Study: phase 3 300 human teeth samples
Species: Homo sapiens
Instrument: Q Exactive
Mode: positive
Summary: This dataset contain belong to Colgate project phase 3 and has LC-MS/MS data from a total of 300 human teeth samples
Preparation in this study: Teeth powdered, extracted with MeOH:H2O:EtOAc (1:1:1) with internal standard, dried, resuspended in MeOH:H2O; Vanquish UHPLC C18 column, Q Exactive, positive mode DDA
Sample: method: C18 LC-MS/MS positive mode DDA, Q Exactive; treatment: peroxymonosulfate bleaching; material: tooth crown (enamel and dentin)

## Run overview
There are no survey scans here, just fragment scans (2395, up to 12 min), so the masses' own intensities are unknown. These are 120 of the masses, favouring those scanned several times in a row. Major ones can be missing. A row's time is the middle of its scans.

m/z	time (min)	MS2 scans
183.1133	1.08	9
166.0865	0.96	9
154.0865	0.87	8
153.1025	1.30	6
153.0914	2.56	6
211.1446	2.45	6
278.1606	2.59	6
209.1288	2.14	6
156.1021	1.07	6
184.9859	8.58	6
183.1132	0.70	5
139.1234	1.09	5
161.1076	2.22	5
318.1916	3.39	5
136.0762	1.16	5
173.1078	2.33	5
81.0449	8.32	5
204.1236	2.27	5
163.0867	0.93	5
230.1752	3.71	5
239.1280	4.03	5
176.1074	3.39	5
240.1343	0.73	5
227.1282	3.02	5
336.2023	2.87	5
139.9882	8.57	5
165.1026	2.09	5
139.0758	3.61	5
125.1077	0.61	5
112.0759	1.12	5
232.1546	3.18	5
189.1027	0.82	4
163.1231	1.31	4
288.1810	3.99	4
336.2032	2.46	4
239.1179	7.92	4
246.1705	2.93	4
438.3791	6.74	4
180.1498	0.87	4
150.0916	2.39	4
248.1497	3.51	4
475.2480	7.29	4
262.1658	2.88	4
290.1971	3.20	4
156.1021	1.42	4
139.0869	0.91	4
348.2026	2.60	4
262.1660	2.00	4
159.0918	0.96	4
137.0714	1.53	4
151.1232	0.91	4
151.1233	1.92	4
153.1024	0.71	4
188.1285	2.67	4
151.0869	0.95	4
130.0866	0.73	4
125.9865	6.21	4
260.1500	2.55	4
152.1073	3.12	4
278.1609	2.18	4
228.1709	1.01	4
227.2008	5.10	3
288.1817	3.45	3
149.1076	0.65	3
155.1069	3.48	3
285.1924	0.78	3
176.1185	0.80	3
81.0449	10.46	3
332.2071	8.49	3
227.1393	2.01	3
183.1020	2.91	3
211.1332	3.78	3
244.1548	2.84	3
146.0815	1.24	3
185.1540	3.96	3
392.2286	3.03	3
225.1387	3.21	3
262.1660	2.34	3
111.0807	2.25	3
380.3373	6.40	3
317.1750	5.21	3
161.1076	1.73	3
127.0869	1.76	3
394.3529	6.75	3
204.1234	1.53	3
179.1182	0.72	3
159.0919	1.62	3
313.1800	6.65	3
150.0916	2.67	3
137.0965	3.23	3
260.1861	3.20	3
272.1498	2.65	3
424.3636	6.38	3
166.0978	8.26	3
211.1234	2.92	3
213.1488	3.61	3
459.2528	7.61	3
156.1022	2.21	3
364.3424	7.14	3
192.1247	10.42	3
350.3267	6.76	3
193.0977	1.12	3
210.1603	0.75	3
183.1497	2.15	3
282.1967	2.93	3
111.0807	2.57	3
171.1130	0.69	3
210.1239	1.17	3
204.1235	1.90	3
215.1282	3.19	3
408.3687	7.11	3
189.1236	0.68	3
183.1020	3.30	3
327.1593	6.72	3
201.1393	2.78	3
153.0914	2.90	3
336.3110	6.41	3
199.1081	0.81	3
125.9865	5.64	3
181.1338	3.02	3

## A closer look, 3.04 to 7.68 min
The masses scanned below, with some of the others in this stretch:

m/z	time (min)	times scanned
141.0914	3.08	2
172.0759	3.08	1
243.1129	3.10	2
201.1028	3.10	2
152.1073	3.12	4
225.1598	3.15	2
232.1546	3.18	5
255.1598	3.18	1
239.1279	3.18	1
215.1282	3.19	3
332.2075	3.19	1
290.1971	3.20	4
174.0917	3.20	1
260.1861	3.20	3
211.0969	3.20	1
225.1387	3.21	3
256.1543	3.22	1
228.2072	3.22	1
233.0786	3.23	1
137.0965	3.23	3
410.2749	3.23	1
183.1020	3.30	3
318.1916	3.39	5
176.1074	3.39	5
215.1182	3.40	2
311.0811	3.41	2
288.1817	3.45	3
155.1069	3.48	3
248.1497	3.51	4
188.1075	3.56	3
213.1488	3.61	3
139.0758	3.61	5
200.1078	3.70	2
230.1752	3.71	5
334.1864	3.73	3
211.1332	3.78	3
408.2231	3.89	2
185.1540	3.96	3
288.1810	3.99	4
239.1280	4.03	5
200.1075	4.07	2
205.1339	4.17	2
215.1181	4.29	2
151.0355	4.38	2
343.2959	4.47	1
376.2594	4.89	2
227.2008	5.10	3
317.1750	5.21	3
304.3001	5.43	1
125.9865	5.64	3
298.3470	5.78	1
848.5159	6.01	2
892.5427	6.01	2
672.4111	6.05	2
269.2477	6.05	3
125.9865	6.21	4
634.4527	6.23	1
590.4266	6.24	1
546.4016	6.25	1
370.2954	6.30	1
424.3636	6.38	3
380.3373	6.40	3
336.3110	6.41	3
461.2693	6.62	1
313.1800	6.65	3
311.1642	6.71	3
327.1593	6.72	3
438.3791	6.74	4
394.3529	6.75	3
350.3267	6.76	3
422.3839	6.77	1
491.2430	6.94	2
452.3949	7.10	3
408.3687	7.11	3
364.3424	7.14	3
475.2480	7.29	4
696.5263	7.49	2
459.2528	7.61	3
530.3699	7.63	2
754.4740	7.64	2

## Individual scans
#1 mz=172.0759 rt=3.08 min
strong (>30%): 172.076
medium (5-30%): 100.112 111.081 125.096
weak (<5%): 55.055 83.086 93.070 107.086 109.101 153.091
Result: The ion is C11H10NO+. This ion alone may not settle the call.

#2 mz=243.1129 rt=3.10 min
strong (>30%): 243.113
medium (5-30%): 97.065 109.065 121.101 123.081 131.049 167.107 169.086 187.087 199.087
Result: Likely formula C14H14N2O2 ([M+H]+, ion C14H15N2O2+). A better scan would help confirm this.
Possible structures (probability):
- cyclo(tyrosyl-prolyl), O=C1NC(Cc2ccc(O)cc2)C(=O)N2CCCC12 as [M+H-H2O]+ 10%
- O=C1NC(=Cc2ccccc2)C(=O)N2CCCC12 as [M+H]+ 3%
- not listed 87%

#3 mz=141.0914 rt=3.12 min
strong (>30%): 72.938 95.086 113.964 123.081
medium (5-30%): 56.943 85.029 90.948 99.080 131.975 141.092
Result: Precursor loses H2O to 123.081, C2H2O to 99.080, CH2O2 to 95.086, C4H8 to 85.029. Likely formula C8H12O2 ([M+H]+, ion C8H13O2+). Some main peaks are unassigned, so the spectrum may be mixed.

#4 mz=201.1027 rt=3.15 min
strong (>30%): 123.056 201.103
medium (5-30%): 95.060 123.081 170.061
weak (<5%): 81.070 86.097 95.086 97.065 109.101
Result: Precursor loses CH5N to 170.061, C6H6 to 123.056. Likely formula C12H12N2O ([M+H]+, ion C12H13N2O+).

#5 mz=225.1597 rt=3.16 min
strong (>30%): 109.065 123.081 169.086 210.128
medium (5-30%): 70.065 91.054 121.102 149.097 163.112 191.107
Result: Likely formula C12H20N2O2 ([M+H]+, ion C12H21N2O2+). A better scan would help confirm this.

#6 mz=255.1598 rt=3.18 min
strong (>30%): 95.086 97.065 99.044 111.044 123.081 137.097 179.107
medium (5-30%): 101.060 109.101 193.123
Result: Precursor loses C6H10O4 to 109.101. Fragments with one fitting formula: 137.097 C9H13O+, 123.081 C8H11O+, 111.044 C6H7O2+, 97.065 C6H9O+, 95.086 C7H11+. Formula: undetermined. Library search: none.

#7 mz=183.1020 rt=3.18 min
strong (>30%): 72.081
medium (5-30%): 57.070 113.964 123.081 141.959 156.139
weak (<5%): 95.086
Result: Precursor loses C2H4O2 to 123.081. Best ion formula, uncertain: C10H15O3+. Some main peaks are unassigned, so the spectrum may be mixed.

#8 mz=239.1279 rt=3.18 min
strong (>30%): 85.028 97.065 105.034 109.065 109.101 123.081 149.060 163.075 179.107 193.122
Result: Precursor loses CH2O2 to 193.122, C2H4O2 to 179.107. Fragments with one fitting formula: 123.081 C8H11O+, 109.101 C8H13+, 109.065 C7H9O+, 97.065 C6H9O+, 85.028 C4H5O2+. Formula: undetermined. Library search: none.

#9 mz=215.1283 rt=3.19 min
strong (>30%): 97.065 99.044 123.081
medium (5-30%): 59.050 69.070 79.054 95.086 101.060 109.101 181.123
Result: Precursor loses C6H10O4 to 69.070. Likely formula C11H18O4 ([M+H]+, ion C11H19O4+).

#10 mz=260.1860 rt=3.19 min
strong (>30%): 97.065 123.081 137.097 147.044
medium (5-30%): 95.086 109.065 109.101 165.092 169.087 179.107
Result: Likely formula C13H22O4 ([M+NH4]+, ion C13H26NO4+). A better scan would help confirm this.

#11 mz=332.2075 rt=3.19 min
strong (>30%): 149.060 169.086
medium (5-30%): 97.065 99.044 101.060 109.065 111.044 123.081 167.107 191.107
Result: Likely formula C16H26O6 ([M+NH4]+, ion C16H30NO6+). A better scan would help confirm this.

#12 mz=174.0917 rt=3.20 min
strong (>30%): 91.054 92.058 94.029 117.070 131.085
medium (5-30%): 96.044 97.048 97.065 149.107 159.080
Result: Precursor loses HNCO to 131.085, C6H6 to 96.044. The ion is C11H12NO+.

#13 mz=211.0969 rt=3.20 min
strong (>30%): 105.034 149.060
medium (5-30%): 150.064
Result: [M+H]+ of C11H14O4, probably 2-(2-Hydroxyethoxy)ethyl benzoate, O=C(OCCOCCO)c1ccccc1. Likely class: Benzene and substituted derivatives.
Possible structures for C11H14O4 [M+H]+ (probability):
- 2-(2-Hydroxyethoxy)ethyl benzoate, O=C(OCCOCCO)c1ccccc1 76%
- not listed 24%

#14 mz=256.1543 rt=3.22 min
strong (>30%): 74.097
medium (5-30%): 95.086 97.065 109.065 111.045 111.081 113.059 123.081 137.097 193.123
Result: Best ion formula, uncertain: C13H22NO4+. This ion alone may not settle the call.

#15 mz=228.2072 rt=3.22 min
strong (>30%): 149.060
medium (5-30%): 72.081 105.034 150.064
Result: Best ion formula, uncertain: C12H26N3O+. A better scan would help confirm this. Some main peaks are unassigned, so the spectrum may be mixed.

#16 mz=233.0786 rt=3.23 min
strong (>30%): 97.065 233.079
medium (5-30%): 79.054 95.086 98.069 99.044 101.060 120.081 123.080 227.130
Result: Appears at about the same time as scan 13, and the two masses fit one molecule, C11H14O4, as [M+H]+ there and [M+Na]+ here. Without that clue: Fragments with one fitting formula: 123.080 C8H11O+, 99.044 C5H7O2+, 97.065 C6H9O+, 95.086 C7H11+, 79.054 C6H7+. Formula candidates: C11H14NaO4+ 0.16. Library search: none.

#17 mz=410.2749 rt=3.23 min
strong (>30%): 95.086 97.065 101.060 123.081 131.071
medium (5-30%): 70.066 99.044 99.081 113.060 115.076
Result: Best ion formula, uncertain: C19H40NO8+.

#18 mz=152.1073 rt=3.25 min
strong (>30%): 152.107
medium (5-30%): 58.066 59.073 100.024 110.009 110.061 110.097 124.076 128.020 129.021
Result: Precursor loses C2H4 to 124.076, C2H2O to 110.097, C3H6 to 110.061. The ion is C9H14NO+.

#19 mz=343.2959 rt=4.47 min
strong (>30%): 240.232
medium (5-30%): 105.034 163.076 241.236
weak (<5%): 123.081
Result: The ion is C19H39N2O3+. Likely class: Carboxylic acids and derivatives.

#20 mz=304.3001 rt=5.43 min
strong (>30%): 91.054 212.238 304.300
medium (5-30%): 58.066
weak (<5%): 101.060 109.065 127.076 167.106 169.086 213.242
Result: Benzododecinium, CCCCCCCCCCCC[N+](C)(C)Cc1ccccc1 or a close isomer (C21H38N, [M]+).

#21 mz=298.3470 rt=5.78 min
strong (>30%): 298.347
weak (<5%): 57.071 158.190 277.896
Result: The ion is C20H44N+. Likely class: Organonitrogen compounds.

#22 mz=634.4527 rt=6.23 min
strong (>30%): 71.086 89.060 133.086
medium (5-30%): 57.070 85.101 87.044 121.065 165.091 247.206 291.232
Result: [M+NH4]+ of Nonoxynol-9 (C33H60O10); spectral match. CCCCCCCCCc1ccc(OCCOCCOCCOCCOCCOCCOCCOCCOCCO)cc1

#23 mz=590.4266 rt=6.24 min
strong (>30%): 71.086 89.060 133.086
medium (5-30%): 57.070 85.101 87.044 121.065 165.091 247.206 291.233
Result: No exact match. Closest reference: Nonoxynol-9, CCCCCCCCCc1ccc(OCCOCCOCCOCCOCCOCCOCCOCCOCCO)cc1 ([M+NH4]+ 634.4525), shifted by -44.0262 (-C2H4O). That gives C31H56O9 ([M+NH4]+). The formula is firmer than the structure.

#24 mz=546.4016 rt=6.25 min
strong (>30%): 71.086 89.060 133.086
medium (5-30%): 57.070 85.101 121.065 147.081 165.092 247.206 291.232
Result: Likely formula C29H52O8 ([M+NH4]+, ion C29H56NO8+).
Possible structures for C29H52O8 [M+NH4]+ (probability):
- CCCCCCCCCc1ccc(OCCOCCOCCOCCOCCOCCOCCO)cc1 49%
- CCCCCCC(C)(C)c1ccc(OCCOCCOCCOCCOCCOCCOCCO)cc1 6%
- CCC(C)CCC(CC)c1ccc(OCCOCCOCCOCCOCCOCCOCCO)cc1 5%
- CC(C)CCCCCCc1ccc(OCCOCCOCCOCCOCCOCCOCCO)cc1 3%
- not listed 37%

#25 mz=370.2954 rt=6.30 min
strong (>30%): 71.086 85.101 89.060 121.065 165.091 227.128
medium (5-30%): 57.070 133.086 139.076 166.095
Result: Likely formula C21H36O4 ([M+NH4]+, ion C21H40NO4+).

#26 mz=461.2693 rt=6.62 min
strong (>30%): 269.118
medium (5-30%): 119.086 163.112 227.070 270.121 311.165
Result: Best ion formula, uncertain: C30H37O4+.

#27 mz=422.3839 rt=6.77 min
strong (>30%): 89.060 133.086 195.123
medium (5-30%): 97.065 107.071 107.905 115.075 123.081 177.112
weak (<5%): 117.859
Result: Likely formula C23H48O5 ([M+NH4]+, ion C23H52NO5+).
Possible structures for C23H48O5 [M+NH4]+ (probability):
- 2-[2-[2-(2-pentadecoxyethoxy)ethoxy]ethoxy]ethanol, CCCCCCCCCCCCCCCOCCOCCOCCOCCO 48%
- not listed 52%

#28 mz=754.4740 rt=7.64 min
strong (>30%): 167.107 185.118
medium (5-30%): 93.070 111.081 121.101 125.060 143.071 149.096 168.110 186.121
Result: Likely formula C40H64O12 ([M+NH4]+, ion C40H68NO12+).

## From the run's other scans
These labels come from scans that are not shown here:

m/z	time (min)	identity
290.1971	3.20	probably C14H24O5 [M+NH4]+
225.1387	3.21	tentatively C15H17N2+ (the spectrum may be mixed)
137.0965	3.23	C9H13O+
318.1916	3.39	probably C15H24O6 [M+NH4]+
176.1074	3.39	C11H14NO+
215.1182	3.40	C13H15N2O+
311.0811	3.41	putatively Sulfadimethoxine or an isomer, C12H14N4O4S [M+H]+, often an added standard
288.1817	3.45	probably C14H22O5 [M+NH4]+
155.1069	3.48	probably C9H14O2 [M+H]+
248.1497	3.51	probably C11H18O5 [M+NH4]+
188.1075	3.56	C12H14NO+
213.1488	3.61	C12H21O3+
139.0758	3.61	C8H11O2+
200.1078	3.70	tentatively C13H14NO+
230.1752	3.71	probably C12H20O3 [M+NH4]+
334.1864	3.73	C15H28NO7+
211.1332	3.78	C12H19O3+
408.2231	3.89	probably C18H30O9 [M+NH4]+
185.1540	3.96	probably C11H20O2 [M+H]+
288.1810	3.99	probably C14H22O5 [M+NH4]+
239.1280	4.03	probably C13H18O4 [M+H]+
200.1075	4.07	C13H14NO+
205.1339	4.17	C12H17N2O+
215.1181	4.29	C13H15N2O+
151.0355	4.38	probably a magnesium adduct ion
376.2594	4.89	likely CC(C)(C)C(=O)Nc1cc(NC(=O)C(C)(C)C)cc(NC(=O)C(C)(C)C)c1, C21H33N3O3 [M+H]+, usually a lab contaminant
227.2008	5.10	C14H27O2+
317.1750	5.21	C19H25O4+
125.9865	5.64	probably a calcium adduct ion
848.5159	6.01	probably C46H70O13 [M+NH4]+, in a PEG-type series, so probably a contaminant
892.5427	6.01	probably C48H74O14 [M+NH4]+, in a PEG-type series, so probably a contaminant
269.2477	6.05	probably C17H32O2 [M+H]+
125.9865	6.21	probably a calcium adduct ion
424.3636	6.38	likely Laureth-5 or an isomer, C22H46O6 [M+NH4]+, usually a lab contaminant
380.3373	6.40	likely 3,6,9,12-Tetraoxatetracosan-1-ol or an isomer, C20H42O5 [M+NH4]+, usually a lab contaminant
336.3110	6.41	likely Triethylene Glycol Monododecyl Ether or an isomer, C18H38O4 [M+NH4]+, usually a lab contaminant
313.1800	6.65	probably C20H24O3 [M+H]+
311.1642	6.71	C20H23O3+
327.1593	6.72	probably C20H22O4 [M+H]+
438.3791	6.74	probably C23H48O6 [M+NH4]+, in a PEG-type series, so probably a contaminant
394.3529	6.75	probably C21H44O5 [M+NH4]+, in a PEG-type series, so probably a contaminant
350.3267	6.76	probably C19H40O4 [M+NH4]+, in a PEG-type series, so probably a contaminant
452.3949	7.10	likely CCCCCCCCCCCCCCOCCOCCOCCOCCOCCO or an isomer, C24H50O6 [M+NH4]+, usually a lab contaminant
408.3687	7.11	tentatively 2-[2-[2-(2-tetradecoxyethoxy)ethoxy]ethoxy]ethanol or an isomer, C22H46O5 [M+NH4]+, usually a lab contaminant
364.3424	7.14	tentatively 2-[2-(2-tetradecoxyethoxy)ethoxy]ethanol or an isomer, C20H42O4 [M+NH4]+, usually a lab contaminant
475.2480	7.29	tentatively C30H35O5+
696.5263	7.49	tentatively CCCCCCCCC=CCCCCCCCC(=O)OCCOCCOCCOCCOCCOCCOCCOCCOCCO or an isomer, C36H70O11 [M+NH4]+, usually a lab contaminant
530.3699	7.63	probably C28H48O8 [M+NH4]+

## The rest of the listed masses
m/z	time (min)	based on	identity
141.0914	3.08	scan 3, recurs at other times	probably C8H12O2 [M+H]+ (the spectrum may be mixed) (perhaps background, or a peak's tail)
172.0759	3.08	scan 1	probably C11H10NO+
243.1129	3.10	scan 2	probably C14H14N2O2 [M+H]+
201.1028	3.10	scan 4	probably C12H12N2O [M+H]+
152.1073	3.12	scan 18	C9H14NO+
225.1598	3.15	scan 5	probably C12H20N2O2 [M+H]+
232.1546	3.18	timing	probably [M+NH4]+ of the molecule that gives 215.1282 (C11H18O4)
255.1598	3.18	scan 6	unknown
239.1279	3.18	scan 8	unknown
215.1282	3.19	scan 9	probably C11H18O4 [M+H]+
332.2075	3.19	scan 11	probably C16H26O6 [M+NH4]+
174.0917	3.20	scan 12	C11H12NO+
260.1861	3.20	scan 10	probably C13H22O4 [M+NH4]+
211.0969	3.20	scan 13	likely 2-(2-Hydroxyethoxy)ethyl benzoate, C11H14O4 [M+H]+, usually a lab contaminant
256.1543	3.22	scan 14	tentatively C13H22NO4+
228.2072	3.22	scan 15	tentatively C12H26N3O+ (the spectrum may be mixed)
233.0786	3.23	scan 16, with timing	probably [M+Na]+ of the molecule that gives 211.0969 (likely 2-(2-Hydroxyethoxy)ethyl benzoate), usually a lab contaminant
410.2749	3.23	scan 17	tentatively C19H40NO8+
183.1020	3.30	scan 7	tentatively C10H15O3+ (the spectrum may be mixed)
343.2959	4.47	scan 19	C19H39N2O3+
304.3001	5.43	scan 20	Benzododecinium or an isomer, C21H38N [M]+, usually a lab contaminant
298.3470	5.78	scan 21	C20H44N+
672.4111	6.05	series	probably an ethoxylated polymer, in a series with steps of C2H4O
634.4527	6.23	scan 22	putatively Nonoxynol-9, C33H60O10 [M+NH4]+, usually a lab contaminant
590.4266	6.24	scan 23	probably C31H56O9 [M+NH4]+, in a PEG-type series, so probably a contaminant
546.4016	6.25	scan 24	probably C29H52O8 [M+NH4]+, in a PEG-type series, so probably a contaminant
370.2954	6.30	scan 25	probably C21H36O4 [M+NH4]+, in a PEG-type series, so probably a contaminant
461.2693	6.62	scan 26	tentatively C30H37O4+
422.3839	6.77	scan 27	probably C23H48O5 [M+NH4]+
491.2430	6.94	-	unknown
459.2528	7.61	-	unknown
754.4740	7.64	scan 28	probably C40H64O12 [M+NH4]+

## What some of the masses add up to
- At 3.19 min, 2 masses probably come from one molecule, C11H18O4: 215.1282 [M+H]+ and 232.1546 [M+NH4]+.
- At 3.20 min, 2 masses probably come from one molecule, likely 2-(2-Hydroxyethoxy)ethyl benzoate (C11H14O4), usually a lab contaminant: 211.0969 [M+H]+ and 233.0786 [M+Na]+.